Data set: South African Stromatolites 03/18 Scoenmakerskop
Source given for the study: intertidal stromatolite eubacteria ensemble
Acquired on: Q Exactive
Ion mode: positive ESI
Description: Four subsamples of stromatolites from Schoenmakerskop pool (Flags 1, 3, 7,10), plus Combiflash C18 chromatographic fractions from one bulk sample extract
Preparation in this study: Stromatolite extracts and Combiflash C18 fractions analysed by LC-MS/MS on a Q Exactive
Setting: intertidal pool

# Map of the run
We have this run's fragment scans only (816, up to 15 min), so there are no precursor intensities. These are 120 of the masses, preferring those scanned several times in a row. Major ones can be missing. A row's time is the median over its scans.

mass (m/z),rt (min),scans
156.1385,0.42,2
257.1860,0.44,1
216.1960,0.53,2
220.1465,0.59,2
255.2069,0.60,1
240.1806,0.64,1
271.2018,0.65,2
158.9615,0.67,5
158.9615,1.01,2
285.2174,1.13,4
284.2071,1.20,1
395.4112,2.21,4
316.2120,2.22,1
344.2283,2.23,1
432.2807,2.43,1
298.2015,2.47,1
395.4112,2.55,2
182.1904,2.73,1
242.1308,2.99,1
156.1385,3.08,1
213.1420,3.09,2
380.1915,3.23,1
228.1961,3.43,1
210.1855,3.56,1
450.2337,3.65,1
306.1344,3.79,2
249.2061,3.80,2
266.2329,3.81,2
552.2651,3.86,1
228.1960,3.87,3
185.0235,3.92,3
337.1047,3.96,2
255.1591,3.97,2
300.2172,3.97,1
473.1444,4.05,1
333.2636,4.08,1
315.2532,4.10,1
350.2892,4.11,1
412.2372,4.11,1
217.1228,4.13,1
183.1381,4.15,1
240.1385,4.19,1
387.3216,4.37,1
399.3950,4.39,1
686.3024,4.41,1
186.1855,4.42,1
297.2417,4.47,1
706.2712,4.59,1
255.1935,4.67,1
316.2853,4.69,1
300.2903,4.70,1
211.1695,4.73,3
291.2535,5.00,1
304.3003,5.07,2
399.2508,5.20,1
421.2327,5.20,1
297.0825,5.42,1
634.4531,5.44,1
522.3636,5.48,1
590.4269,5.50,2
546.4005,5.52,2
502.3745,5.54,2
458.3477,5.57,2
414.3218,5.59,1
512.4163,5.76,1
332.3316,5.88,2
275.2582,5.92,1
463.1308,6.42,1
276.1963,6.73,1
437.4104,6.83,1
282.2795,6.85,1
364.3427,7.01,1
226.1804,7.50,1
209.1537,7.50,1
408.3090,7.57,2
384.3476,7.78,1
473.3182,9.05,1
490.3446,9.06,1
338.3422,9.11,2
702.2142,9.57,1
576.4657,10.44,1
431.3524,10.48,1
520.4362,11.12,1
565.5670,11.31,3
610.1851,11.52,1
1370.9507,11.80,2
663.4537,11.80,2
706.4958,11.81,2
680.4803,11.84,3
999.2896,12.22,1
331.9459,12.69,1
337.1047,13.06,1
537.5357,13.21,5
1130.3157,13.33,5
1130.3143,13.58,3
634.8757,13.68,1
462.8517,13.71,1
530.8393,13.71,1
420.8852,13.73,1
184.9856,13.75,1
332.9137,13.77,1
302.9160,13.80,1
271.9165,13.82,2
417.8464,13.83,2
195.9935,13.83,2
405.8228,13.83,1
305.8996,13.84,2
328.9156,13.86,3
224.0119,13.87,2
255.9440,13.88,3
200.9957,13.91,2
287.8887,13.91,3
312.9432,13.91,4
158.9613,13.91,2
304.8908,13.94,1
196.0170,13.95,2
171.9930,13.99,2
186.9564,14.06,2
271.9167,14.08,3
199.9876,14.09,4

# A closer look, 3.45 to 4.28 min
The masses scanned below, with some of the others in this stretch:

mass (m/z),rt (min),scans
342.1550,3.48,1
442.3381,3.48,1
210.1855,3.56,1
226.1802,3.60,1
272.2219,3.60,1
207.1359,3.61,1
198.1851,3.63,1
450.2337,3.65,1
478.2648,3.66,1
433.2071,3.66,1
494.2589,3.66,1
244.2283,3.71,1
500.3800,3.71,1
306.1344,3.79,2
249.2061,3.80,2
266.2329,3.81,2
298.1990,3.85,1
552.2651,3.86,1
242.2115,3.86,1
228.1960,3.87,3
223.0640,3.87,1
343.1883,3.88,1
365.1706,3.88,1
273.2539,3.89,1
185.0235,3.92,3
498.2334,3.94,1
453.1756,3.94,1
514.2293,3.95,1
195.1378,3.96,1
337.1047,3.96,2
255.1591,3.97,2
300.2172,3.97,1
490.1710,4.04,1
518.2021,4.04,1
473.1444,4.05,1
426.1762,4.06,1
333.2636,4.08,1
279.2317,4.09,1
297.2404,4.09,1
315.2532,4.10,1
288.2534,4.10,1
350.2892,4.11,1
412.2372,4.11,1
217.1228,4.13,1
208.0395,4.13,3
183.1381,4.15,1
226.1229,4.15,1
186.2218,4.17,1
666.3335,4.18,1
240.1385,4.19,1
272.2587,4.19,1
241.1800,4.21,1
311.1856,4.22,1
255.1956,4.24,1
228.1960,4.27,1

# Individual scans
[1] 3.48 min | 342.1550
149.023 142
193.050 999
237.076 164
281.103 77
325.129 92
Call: Ion C16H24NO7+, likely [M+NH4]+ of C16H20O7; structure open. Estimated probability 0.99.
Peaks:
- m/z 325.129 C16H21O7+ (loss of NH3)
- m/z 281.103 C14H17O6+ (loss of C2H7NO)
- m/z 237.076 C12H13O5+ (loss of C4H11NO2)
- m/z 193.050 C10H9O4+ (loss of C6H15NO3)
- m/z 149.023 C8H5O3+ (loss of C8H19NO4)
Possible structures for C16H20O7 [M+NH4]+ (probability):
- 0.27 O=C1OCCOCCOCCOCCOC(=O)c2cccc1c2
- 0.08 O=C1OCCOCCOCCOCCOC(=O)c2ccccc21
- 0.04 O=C1OCCOCCOCCOCCOC(=O)c2ccc1cc2
- 0.61 not listed

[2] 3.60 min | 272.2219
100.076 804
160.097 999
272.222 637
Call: Ion C15H30NO3+, likely [M+H]+ of C15H29NO3; structure open. Estimated probability 0.96.
Peaks:
- m/z 272.222 C15H30NO3+ precursor
- m/z 160.097 C7H14NO3+ (loss of C8H16)
- m/z 100.076 C5H10NO+ (loss of C10H20O2)

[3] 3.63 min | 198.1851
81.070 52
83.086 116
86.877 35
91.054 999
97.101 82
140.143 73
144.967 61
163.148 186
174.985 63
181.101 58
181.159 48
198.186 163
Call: The ion is C12H24NO+. Estimated probability 0.99.
Peaks:
- m/z 198.186 C12H24NO+ precursor
- m/z 181.159 C12H21O+ (loss of NH3)
- m/z 163.148 C12H19+ (loss of H2O + NH3)
- m/z 140.143 C9H18N+ (loss of C3H6O)
- m/z 97.101 C7H13+ (loss of C5H11NO)
- m/z 91.054 C7H7+
- m/z 83.086 C6H11+ (loss of C6H13NO)
- m/z 81.070 C6H9+ (loss of C6H15NO)

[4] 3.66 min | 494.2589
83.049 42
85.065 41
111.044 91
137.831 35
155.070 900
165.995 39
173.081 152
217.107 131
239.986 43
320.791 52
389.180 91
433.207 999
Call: Ion C22H40NO11+, likely [M+NH4]+ of C22H36O11; structure open. Estimated probability 0.86. Likely class: Carboxylic acids and derivatives.
Peaks:
- m/z 433.207 C20H33O10+ (loss of C2H7NO)
- m/z 389.180 C18H29O9+ (loss of C4H11NO2)
- m/z 217.107 C10H17O5+
- m/z 173.081 C8H13O4+
- m/z 155.070 C8H11O3+
- m/z 111.044 C6H7O2+
- m/z 85.065 C5H9O+
- m/z 83.049 C5H7O+
Possible structures for C22H36O11 [M+NH4]+ (probability):
- 0.09 O=C1CCCCC(=O)OCCOCCOC(=O)CCCCC(=O)OCCOCCOCCO1 (in silico)
- 0.03 O=C1CCCCC(=O)OCCOC(=O)CCCCC(=O)OCCOCCOCCOCCO1 (in silico)
- 0.88 not listed

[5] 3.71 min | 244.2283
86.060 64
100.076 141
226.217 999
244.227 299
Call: Ion C14H30NO2+, likely [M+H]+ of C14H29NO2; structure open. Estimated probability 0.95.
Peaks:
- m/z 244.227 C14H30NO2+ precursor
- m/z 226.217 C14H28NO+ (loss of H2O)
- m/z 100.076 C5H10NO+ (loss of C9H20O)
- m/z 86.060 C4H8NO+ (loss of C10H22O)

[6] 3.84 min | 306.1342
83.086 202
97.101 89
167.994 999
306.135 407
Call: Tentative composition C17H24NS2+. Estimated probability 0.51.
Peaks:
- m/z 306.135 C17H24NS2+ precursor
- m/z 167.994 C7H6NS2+ (loss of C10H18)
- m/z 97.101 C7H13+
- m/z 83.086 C6H11+

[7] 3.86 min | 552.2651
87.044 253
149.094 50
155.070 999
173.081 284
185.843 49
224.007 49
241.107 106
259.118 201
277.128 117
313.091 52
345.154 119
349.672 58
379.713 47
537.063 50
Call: [M+NH4]+ of C24H38O13; a weak lead is CC(O)CC(=O)OC(C)CC(=O)OC(C)CC(=O)OC(C)CC(=O)OC(C)CC(=O)OC(C)CC(=O)O or something close to it. Estimated probability 0.53. Likely class: Carboxylic acids and derivatives.
Peaks:
- m/z 345.154 C16H25O8+
- m/z 277.128 C12H21O7+
- m/z 259.118 C12H19O6+
- m/z 241.107 C12H17O5+
- m/z 173.081 C8H13O4+
- m/z 155.070 C8H11O3+
- m/z 87.044 C4H7O2+
Possible structures for C24H38O13 [M+NH4]+ (probability):
- 0.50 CC(O)CC(=O)OC(C)CC(=O)OC(C)CC(=O)OC(C)CC(=O)OC(C)CC(=O)OC(C)CC(=O)O
- 0.50 not listed

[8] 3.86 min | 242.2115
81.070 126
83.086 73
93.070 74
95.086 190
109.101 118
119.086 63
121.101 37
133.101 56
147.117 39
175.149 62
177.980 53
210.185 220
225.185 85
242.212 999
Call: The ion is C14H28NO2+. Estimated probability 1.00.
Peaks:
- m/z 242.212 C14H28NO2+ precursor
- m/z 225.185 C14H25O2+ (loss of NH3)
- m/z 210.185 C13H24NO+ (loss of CH4O)
- m/z 175.149 C13H19+
- m/z 147.117 C11H15+
- m/z 133.101 C10H13+
- m/z 121.101 C9H13+
- m/z 119.086 C9H11+
- m/z 109.101 C8H13+ (loss of C6H15NO2)
- m/z 95.086 C7H11+ (loss of C7H17NO2)
- m/z 93.070 C7H9+
- m/z 83.086 C6H11+ (loss of C8H17NO2)
- m/z 81.070 C6H9+ (loss of C8H19NO2)

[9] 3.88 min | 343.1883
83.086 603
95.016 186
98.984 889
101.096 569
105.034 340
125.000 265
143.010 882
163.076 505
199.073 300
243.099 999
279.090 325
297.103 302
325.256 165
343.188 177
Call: [M+H]+ of C14H31O7P; best candidate, uncertain: bis(2-butoxyethyl) 2-hydroxyethyl phosphate, CCCCOCCOP(=O)(OCCO)OCCOCCCC. Estimated probability 0.60. Likely class: Organic phosphoric acids and derivatives.
Peaks:
- m/z 343.188 C14H32O7P+ precursor
- m/z 243.099 C8H20O6P+ (loss of C6H12O)
- m/z 199.073 C6H16O5P+ (loss of C8H16O2)
- m/z 163.076 C10H11O2+
- m/z 143.010 C2H8O5P+
- m/z 125.000 C2H6O4P+
- m/z 105.034 C7H5O+
- m/z 101.096 C6H13O+
- m/z 98.984 H4O4P+
- m/z 83.086 C6H11+
Possible structures for C14H31O7P [M+H]+ (probability):
- 0.60 bis(2-butoxyethyl) 2-hydroxyethyl phosphate, CCCCOCCOP(=O)(OCCO)OCCOCCCC
- 0.05 CCCCOCCOCCOP(=O)(O)OCCOCCCC (in silico)
- 0.35 not listed

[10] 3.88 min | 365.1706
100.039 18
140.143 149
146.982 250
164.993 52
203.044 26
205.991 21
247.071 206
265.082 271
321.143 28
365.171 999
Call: Comes out with scan 9, and together they fit one molecule, C14H31O7P, as [M+H]+ there and [M+Na]+ here. The ion is then C14H31NaO7P+.
Peaks:
- m/z 365.171 C14H31NaO7P+ precursor
- m/z 321.143 C12H27NaO6P+ (loss of C2H4O)
- m/z 265.082 C8H19NaO6P+ (loss of C6H12O)
- m/z 247.071 C8H17NaO5P+ (loss of C6H14O2)
- m/z 203.044 C6H13NaO4P+ (loss of C8H18O3)
- m/z 164.993 C2H7NaO5P+
- m/z 146.982 C2H5NaO4P+
Possible structures for C14H31O7P [M+Na]+ (probability):
- 0.56 bis(2-butoxyethyl) 2-hydroxyethyl phosphate, CCCCOCCOP(=O)(OCCO)OCCOCCCC
- 0.44 not listed

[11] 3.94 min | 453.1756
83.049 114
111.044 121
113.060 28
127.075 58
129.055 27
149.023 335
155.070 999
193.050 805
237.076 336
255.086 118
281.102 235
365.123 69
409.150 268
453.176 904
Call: [M+H]+ of C22H28O10; a weak lead is O=C1CCCCC(=O)OCCOCCOC(=O)c2cccc(c2)C(=O)OCCOCCO1 or something close to it. Estimated probability 0.51. Likely class: Carboxylic acids and derivatives.
Peaks:
- m/z 453.176 C22H29O10+ precursor
- m/z 409.150 C20H25O9+ (loss of C2H4O)
- m/z 365.123 C18H21O8+ (loss of C4H8O2)
- m/z 281.102 C14H17O6+ (loss of C8H12O4)
- m/z 255.086 C12H15O6+ (loss of C10H14O4)
- m/z 237.076 C12H13O5+
- m/z 193.050 C10H9O4+
- m/z 155.070 C8H11O3+
- m/z 149.023 C8H5O3+
- m/z 127.075 C7H11O2+
- m/z 111.044 C6H7O2+
- m/z 83.049 C5H7O+

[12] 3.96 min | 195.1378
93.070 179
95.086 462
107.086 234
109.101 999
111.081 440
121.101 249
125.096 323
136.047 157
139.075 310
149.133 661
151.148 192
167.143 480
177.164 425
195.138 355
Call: The ion is C12H19O2+. Estimated probability 1.00.
Peaks:
- m/z 195.138 C12H19O2+ precursor
- m/z 167.143 C11H19O+ (loss of CO)
- m/z 151.148 C11H19+ (loss of CO2)
- m/z 149.133 C11H17+ (loss of CH2O2)
- m/z 139.075 C8H11O2+ (loss of C4H8)
- m/z 125.096 C8H13O+ (loss of C4H6O)
- m/z 121.101 C9H13+ (loss of C3H6O2)
- m/z 111.081 C7H11O+ (loss of C5H8O)
- m/z 109.101 C8H13+ (loss of C4H6O2)
- m/z 107.086 C8H11+ (loss of C4H8O2)
- m/z 95.086 C7H11+ (loss of C5H8O2)
- m/z 93.070 C7H9+ (loss of C5H10O2)

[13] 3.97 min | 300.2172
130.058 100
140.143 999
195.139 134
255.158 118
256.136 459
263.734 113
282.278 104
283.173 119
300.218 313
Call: Tentative composition C16H30NO4+. A better scan would help confirm this. Estimated probability 0.79.
Peaks:
- m/z 300.218 C16H30NO4+ precursor
- m/z 255.158 C14H23O4+ (loss of C2H7N)
- m/z 195.139 C12H19O2+ (loss of C4H11NO2)
- m/z 140.143 C9H18N+ (loss of C7H12O4)

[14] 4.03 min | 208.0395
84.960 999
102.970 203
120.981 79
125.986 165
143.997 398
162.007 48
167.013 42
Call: Likely calcium adduct ion: CaC7H10N3O2+. Estimated probability 0.80.

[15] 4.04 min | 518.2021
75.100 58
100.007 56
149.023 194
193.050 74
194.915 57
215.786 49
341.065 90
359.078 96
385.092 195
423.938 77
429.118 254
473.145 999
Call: Tentative composition C26H32NO10+. Estimated probability 0.65.
Peaks:
- m/z 473.145 C24H25O10+ (loss of C2H7N)
- m/z 429.118 C22H21O9+ (loss of C4H11NO)
- m/z 385.092 C20H17O8+ (loss of C6H15NO2)
- m/z 359.078 C18H15O8+ (loss of C8H17NO2)
- m/z 341.065 C18H13O7+ (loss of C8H19NO3)
- m/z 193.050 C10H9O4+
- m/z 149.023 C8H5O3+

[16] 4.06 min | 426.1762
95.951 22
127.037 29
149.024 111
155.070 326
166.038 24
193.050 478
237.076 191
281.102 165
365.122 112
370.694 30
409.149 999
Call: Ion C20H28NO9+, likely [M+NH4]+ of C20H24O9; structure open. Estimated probability 0.94. Likely class: Carboxylic acids and derivatives.
Peaks:
- m/z 409.149 C20H25O9+ (loss of NH3)
- m/z 365.122 C18H21O8+ (loss of C2H7NO)
- m/z 281.102 C14H17O6+ (loss of C6H11NO3)
- m/z 237.076 C12H13O5+ (loss of C8H15NO4)
- m/z 193.050 C10H9O4+
- m/z 155.070 C8H11O3+
- m/z 149.024 C8H5O3+
Possible structures for C20H24O9 [M+NH4]+ (probability):
- 0.10 O=C1CCCCC(=O)OCCOC(=O)c2cccc(c2)C(=O)OCCOCCO1
- 0.05 O=C1CCCCC(=O)OCCOC(=O)c2ccccc2C(=O)OCCOCCO1
- 0.85 not listed

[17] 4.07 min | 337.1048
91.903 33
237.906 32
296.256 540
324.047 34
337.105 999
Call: The ion is C18H18NaO5+. Another ion of the same compound would help confirm this.

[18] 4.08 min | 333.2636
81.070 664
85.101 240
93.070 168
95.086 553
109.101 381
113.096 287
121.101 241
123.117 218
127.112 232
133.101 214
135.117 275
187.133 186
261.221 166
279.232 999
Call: Ion C18H37O5+, likely [M+H]+ of C18H36O5; structure open. Estimated probability 1.00. Likely class: Fatty Acyls.
Peaks:
- m/z 279.232 C18H31O2+ (loss of 3 H2O)
- m/z 261.221 C18H29O+
- m/z 187.133 C10H19O3+ (loss of C8H18O2)
- m/z 135.117 C10H15+
- m/z 133.101 C10H13+
- m/z 127.112 C8H15O+
- m/z 123.117 C9H15+
- m/z 121.101 C9H13+
- m/z 113.096 C7H13O+
- m/z 109.101 C8H13+
- m/z 95.086 C7H11+
- m/z 93.070 C7H9+
- m/z 85.101 C6H13+
- m/z 81.070 C6H9+
Possible structures for C18H36O5 [M+H]+ (probability):
- 0.09 9,11,12-trihydroxyoctadecanoic acid, CCCCCCC(O)C(O)CC(O)CCCCCCCC(=O)O
- 0.06 10,11,12-trihydroxyoctadecanoic acid, CCCCCCC(O)C(O)C(O)CCCCCCCCC(=O)O
- 0.05 9,10,12-trihydroxyoctadecanoic acid, CCCCCCC(O)CC(O)C(O)CCCCCCCC(=O)O
- 0.80 not listed

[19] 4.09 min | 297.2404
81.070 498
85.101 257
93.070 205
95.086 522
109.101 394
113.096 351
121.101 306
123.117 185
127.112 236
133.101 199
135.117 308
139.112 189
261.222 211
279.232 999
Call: By mass alone: 95.086 C7H11+, 93.070 C7H9+, 85.101 C6H13+, 81.070 C6H9+.

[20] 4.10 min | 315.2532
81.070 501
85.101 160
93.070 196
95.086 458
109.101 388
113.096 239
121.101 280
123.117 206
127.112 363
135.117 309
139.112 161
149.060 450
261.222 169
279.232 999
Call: Elutes with scan 18, and the two masses fit one molecule, C18H36O5, as [M+H]+ there and [M+H-H2O]+ here. Without that clue: Tentative: FA 18:1;O2 (C18H34O4, [M+H]+). The places of the oxygens and of any double bond are not determined. Compound class: fatty acid.
Peaks:
- m/z 279.232 C18H31O2+ (loss of 2 H2O)
- m/z 261.222 C18H29O+ (loss of 3 H2O)
- m/z 135.117 C10H15+
- m/z 123.117 C9H15+ (loss of C9H20O4)
- m/z 121.101 C9H13+
- m/z 113.096 C7H13O+
- m/z 109.101 C8H13+
- m/z 95.086 C7H11+
- m/z 93.070 C7H9+
- m/z 85.101 C6H13+
- m/z 81.070 C6H9+

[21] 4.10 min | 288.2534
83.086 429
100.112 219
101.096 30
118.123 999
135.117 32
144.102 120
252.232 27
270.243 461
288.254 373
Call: Ion C16H34NO3+, likely [M+H]+ of C16H33NO3; structure open. Estimated probability 1.00. Likely class: Fatty Acyls.
Peaks:
- m/z 288.254 C16H34NO3+ precursor
- m/z 270.243 C16H32NO2+ (loss of H2O)
- m/z 144.102 C7H14NO2+ (loss of C9H20O)
- m/z 118.123 C6H16NO+ (loss of C10H18O2)
- m/z 100.112 C6H14N+ (loss of C10H20O3)
- m/z 83.086 C6H11+

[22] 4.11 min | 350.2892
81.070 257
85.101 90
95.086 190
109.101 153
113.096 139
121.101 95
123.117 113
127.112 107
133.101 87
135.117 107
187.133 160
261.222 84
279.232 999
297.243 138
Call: Elutes with scan 18, and the two masses fit one molecule, C18H36O5, as [M+H]+ there and [M+NH4]+ here. That would make the ion C18H40NO5+.
Peaks:
- m/z 297.243 C18H33O3+ (loss of 2 H2O + NH3)
- m/z 279.232 C18H31O2+
- m/z 261.222 C18H29O+
- m/z 187.133 C10H19O3+
- m/z 135.117 C10H15+
- m/z 133.101 C10H13+
- m/z 127.112 C8H15O+
- m/z 123.117 C9H15+
- m/z 121.101 C9H13+
- m/z 113.096 C7H13O+
- m/z 109.101 C8H13+
- m/z 95.086 C7H11+
- m/z 85.101 C6H13+
- m/z 81.070 C6H9+

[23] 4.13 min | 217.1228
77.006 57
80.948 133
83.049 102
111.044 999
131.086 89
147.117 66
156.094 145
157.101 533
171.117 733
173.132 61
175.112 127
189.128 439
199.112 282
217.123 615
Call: The ion is C14H17O2+. Estimated probability 1.00.
Peaks:
- m/z 217.123 C14H17O2+ precursor
- m/z 199.112 C14H15O+ (loss of H2O)
- m/z 189.128 C13H17O+ (loss of CO)
- m/z 175.112 C12H15O+ (loss of C2H2O)
- m/z 173.132 C13H17+ (loss of CO2)
- m/z 171.117 C13H15+ (loss of CH2O2)
- m/z 157.101 C12H13+ (loss of C2H4O2)
- m/z 156.094 C12H12+•
- m/z 147.117 C11H15+ (loss of C3H2O2)
- m/z 131.086 C10H11+ (loss of C4H6O2)
- m/z 111.044 C6H7O2+ (loss of C8H10)
- m/z 83.049 C5H7O+ (loss of C9H10O)

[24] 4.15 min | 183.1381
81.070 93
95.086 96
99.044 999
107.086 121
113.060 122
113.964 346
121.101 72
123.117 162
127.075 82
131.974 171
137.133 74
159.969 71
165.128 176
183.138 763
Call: Ion C11H19O2+, likely [M+H]+ of C11H18O2; structure open. Estimated probability 0.89.
Peaks:
- m/z 183.138 C11H19O2+ precursor
- m/z 165.128 C11H17O+ (loss of H2O)
- m/z 137.133 C10H17+ (loss of CH2O2)
- m/z 127.075 C7H11O2+ (loss of C4H8)
- m/z 123.117 C9H15+ (loss of C2H4O2)
- m/z 121.101 C9H13+ (loss of C2H6O2)
- m/z 113.060 C6H9O2+ (loss of C5H10)
- m/z 107.086 C8H11+ (loss of C3H8O2)
- m/z 99.044 C5H7O2+ (loss of C6H12)
- m/z 95.086 C7H11+ (loss of C4H8O2)
- m/z 81.070 C6H9+ (loss of C5H10O2)

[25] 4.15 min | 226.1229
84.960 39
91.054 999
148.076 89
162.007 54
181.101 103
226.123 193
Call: The ion is C15H16NO+. Estimated probability 1.00.
Peaks:
- m/z 226.123 C15H16NO+ precursor
- m/z 181.101 C14H13+ (loss of CH3NO)
- m/z 148.076 C9H10NO+ (loss of C6H6)
- m/z 91.054 C7H7+ (loss of C8H9NO)

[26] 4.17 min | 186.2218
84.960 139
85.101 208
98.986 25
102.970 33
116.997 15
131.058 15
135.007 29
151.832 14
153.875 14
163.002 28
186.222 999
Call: The ion is C12H28N+.

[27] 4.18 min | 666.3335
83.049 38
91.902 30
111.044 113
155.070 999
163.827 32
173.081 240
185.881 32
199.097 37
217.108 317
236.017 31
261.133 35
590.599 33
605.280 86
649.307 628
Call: Ion C30H52NO15+, likely [M+NH4]+ of C30H48O15; structure open. Estimated probability 0.93. Likely class: Carboxylic acids and derivatives.
Peaks:
- m/z 649.307 C30H49O15+ (loss of NH3)
- m/z 605.280 C28H45O14+ (loss of C2H7NO)
- m/z 217.108 C10H17O5+
- m/z 173.081 C8H13O4+
- m/z 155.070 C8H11O3+
- m/z 111.044 C6H7O2+
Possible structures for C30H48O15 [M+NH4]+ (probability):
- 0.21 O=C1CCCCC(=O)OCCOCCOC(=O)CCCCC(=O)OCCOCCOC(=O)CCCCC(=O)OCCOCCO1 (in silico)
- 0.79 not listed

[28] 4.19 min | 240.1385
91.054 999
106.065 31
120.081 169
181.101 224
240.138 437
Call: [M+H]+ of C16H17NO; best candidate, uncertain: N,N-dibenzylacetamide, CC(=O)N(Cc1ccccc1)Cc1ccccc1. Estimated probability 0.59. Likely class: Benzene and substituted derivatives.
Peaks:
- m/z 240.138 C16H18NO+ precursor
- m/z 181.101 C14H13+ (loss of C2H5NO)
- m/z 120.081 C8H10N+ (loss of C8H8O)
- m/z 91.054 C7H7+ (loss of C9H11NO)
Possible structures for C16H17NO [M+H]+ (probability):
- 0.59 N,N-dibenzylacetamide, CC(=O)N(Cc1ccccc1)Cc1ccccc1
- 0.41 not listed

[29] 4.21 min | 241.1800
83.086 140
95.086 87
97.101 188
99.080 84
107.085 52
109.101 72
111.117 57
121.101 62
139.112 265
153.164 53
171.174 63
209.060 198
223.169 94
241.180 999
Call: The ion is C14H25O3+. Estimated probability 0.99.
Peaks:
- m/z 241.180 C14H25O3+ precursor
- m/z 223.169 C14H23O2+ (loss of H2O)
- m/z 171.174 C11H23O+ (loss of C3H2O2)
- m/z 153.164 C11H21+ (loss of C3H4O3)
- m/z 139.112 C9H15O+ (loss of C5H10O2)
- m/z 121.101 C9H13+ (loss of C5H12O3)
- m/z 111.117 C8H15+ (loss of C6H10O3)
- m/z 109.101 C8H13+ (loss of C6H12O3)
- m/z 107.085 C8H11+ (loss of C6H14O3)
- m/z 99.080 C6H11O+ (loss of C8H14O2)
- m/z 97.101 C7H13+ (loss of C7H12O3)
- m/z 95.086 C7H11+ (loss of C7H14O3)
- m/z 83.086 C6H11+ (loss of C8H14O3)

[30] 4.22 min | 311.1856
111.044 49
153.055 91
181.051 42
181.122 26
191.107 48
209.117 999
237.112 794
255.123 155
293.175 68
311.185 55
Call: Ion C17H27O5+, likely [M+H]+ of C17H26O5; structure open. Estimated probability 0.83.
Peaks:
- m/z 311.185 C17H27O5+ precursor
- m/z 293.175 C17H25O4+ (loss of H2O)
- m/z 255.123 C13H19O5+ (loss of C4H8)
- m/z 237.112 C13H17O4+ (loss of C4H10O)
- m/z 209.117 C12H17O3+ (loss of C5H10O2)
- m/z 191.107 C12H15O2+ (loss of C5H12O3)
- m/z 181.051 C9H9O4+ (loss of C8H18O)
- m/z 153.055 C8H9O3+ (loss of C9H18O2)
- m/z 111.044 C6H7O2+

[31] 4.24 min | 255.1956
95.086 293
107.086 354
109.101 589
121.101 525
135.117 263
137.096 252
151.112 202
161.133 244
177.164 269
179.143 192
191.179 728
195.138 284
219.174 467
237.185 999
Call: The ion is C15H27O3+. Estimated probability 1.00.
Peaks:
- m/z 237.185 C15H25O2+ (loss of H2O)
- m/z 219.174 C15H23O+ (loss of 2 H2O)
- m/z 195.138 C12H19O2+ (loss of C3H8O)
- m/z 191.179 C14H23+ (loss of CH2O2 + H2O)
- m/z 179.143 C12H19O+ (loss of C3H8O2)
- m/z 177.164 C13H21+ (loss of C2H6O3)
- m/z 161.133 C12H17+
- m/z 151.112 C10H15O+ (loss of C5H12O2)
- m/z 137.096 C9H13O+ (loss of C6H14O2)
- m/z 135.117 C10H15+ (loss of C5H12O3)
- m/z 121.101 C9H13+ (loss of C6H14O3)
- m/z 109.101 C8H13+ (loss of C7H14O3)
- m/z 107.086 C8H11+ (loss of C7H16O3)
- m/z 95.086 C7H11+ (loss of C8H16O3)

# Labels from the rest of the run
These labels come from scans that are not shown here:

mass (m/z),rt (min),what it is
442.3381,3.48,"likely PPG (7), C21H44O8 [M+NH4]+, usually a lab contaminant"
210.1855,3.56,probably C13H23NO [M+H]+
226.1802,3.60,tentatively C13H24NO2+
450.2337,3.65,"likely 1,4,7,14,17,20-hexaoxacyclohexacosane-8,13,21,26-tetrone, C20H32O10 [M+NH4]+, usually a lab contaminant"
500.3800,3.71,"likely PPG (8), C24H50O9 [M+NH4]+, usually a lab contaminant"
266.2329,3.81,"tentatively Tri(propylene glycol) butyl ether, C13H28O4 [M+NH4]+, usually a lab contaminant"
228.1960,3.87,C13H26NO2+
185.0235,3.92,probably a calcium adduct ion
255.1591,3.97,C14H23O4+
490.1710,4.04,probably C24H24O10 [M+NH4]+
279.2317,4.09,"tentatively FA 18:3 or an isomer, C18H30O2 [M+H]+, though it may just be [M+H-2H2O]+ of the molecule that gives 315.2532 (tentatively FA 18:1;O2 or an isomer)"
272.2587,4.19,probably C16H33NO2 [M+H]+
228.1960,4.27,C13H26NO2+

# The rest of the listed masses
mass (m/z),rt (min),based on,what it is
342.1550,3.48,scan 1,probably C16H20O7 [M+NH4]+
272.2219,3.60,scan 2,probably C15H29NO3 [M+H]+
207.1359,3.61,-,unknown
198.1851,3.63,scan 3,C12H24NO+
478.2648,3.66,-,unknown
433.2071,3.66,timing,"probably [M+H]+ of the molecule that gives 450.2337 (C20H32O10), usually a lab contaminant"
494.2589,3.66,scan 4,probably C22H36O11 [M+NH4]+
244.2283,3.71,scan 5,probably C14H29NO2 [M+H]+
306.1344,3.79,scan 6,tentatively C17H24NS2+
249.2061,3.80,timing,"probably [M+H]+ of the molecule that gives 266.2329 (tentatively Tri(propylene glycol) butyl ether), usually a lab contaminant"
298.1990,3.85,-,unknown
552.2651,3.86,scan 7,"tentatively CC(O)CC(=O)OC(C)CC(=O)OC(C)CC(=O)OC(C)CC(=O)OC(C)CC(=O)OC(C)CC(=O)O or an isomer, C24H38O13 [M+NH4]+, usually a lab contaminant"
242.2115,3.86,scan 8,C14H28NO2+
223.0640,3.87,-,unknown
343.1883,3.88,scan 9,"tentatively bis(2-butoxyethyl) 2-hydroxyethyl phosphate, C14H31O7P [M+H]+, usually a lab contaminant"
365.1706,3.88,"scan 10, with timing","probably [M+Na]+ of the molecule that gives 343.1883 (tentatively bis(2-butoxyethyl) 2-hydroxyethyl phosphate), usually a lab contaminant"
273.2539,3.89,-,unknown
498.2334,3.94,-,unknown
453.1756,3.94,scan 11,"tentatively O=C1CCCCC(=O)OCCOCCOC(=O)c2cccc(c2)C(=O)OCCOCCO1 or an isomer, C22H28O10 [M+H]+, usually a lab contaminant"
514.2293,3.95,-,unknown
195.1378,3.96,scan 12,C12H19O2+
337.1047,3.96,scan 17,probably C18H18NaO5+
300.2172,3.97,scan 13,tentatively C16H30NO4+
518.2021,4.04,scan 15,tentatively C26H32NO10+
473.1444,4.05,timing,probably [M+H]+ of the molecule that gives 490.1710 (C24H24O10)
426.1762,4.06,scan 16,probably C20H24O9 [M+NH4]+
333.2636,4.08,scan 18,probably C18H36O5 [M+H]+
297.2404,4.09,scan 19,unknown
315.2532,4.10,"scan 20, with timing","tentatively FA 18:1;O2 or an isomer, C18H34O4 [M+H]+, though it may just be [M+H-H2O]+ of the molecule that gives 333.2636 (C18H36O5)"
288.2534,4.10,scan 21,probably C16H33NO3 [M+H]+
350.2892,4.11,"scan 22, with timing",probably [M+NH4]+ of the molecule that gives 333.2636 (C18H36O5)
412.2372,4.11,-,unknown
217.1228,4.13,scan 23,C14H17O2+
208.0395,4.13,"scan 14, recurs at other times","probably a calcium adduct ion (perhaps background, or a peak's tail)"
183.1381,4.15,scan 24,probably C11H18O2 [M+H]+
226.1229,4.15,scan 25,C15H16NO+
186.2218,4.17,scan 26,probably C12H28N+
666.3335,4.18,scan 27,probably C30H48O15 [M+NH4]+
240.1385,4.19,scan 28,"tentatively N,N-dibenzylacetamide, C16H17NO [M+H]+"
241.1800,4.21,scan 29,C14H25O3+
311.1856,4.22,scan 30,probably C17H26O5 [M+H]+
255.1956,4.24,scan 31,C15H27O3+

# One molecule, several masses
- At 3.65 min, 2 masses probably come from one molecule, likely 1,4,7,14,17,20-hexaoxacyclohexacosane-8,13,21,26-tetrone (C20H32O10), usually a lab contaminant: 450.2337 [M+NH4]+ and 433.2071 [M+H]+.
- At 3.81 min, 2 masses probably come from one molecule, tentatively Tri(propylene glycol) butyl ether (C13H28O4), usually a lab contaminant: 266.2329 [M+NH4]+ and 249.2061 [M+H]+.
- At 3.88 min, 2 masses probably come from one molecule, tentatively bis(2-butoxyethyl) 2-hydroxyethyl phosphate (C14H31O7P), usually a lab contaminant: 343.1883 [M+H]+ and 365.1706 [M+Na]+.
- At 4.04 min, 2 masses probably come from one molecule, C24H24O10: 490.1710 [M+NH4]+ and 473.1444 [M+H]+.
- At 4.08 min, 2 masses probably come from one molecule, C18H36O5: 333.2636 [M+H]+ and 350.2892 [M+NH4]+.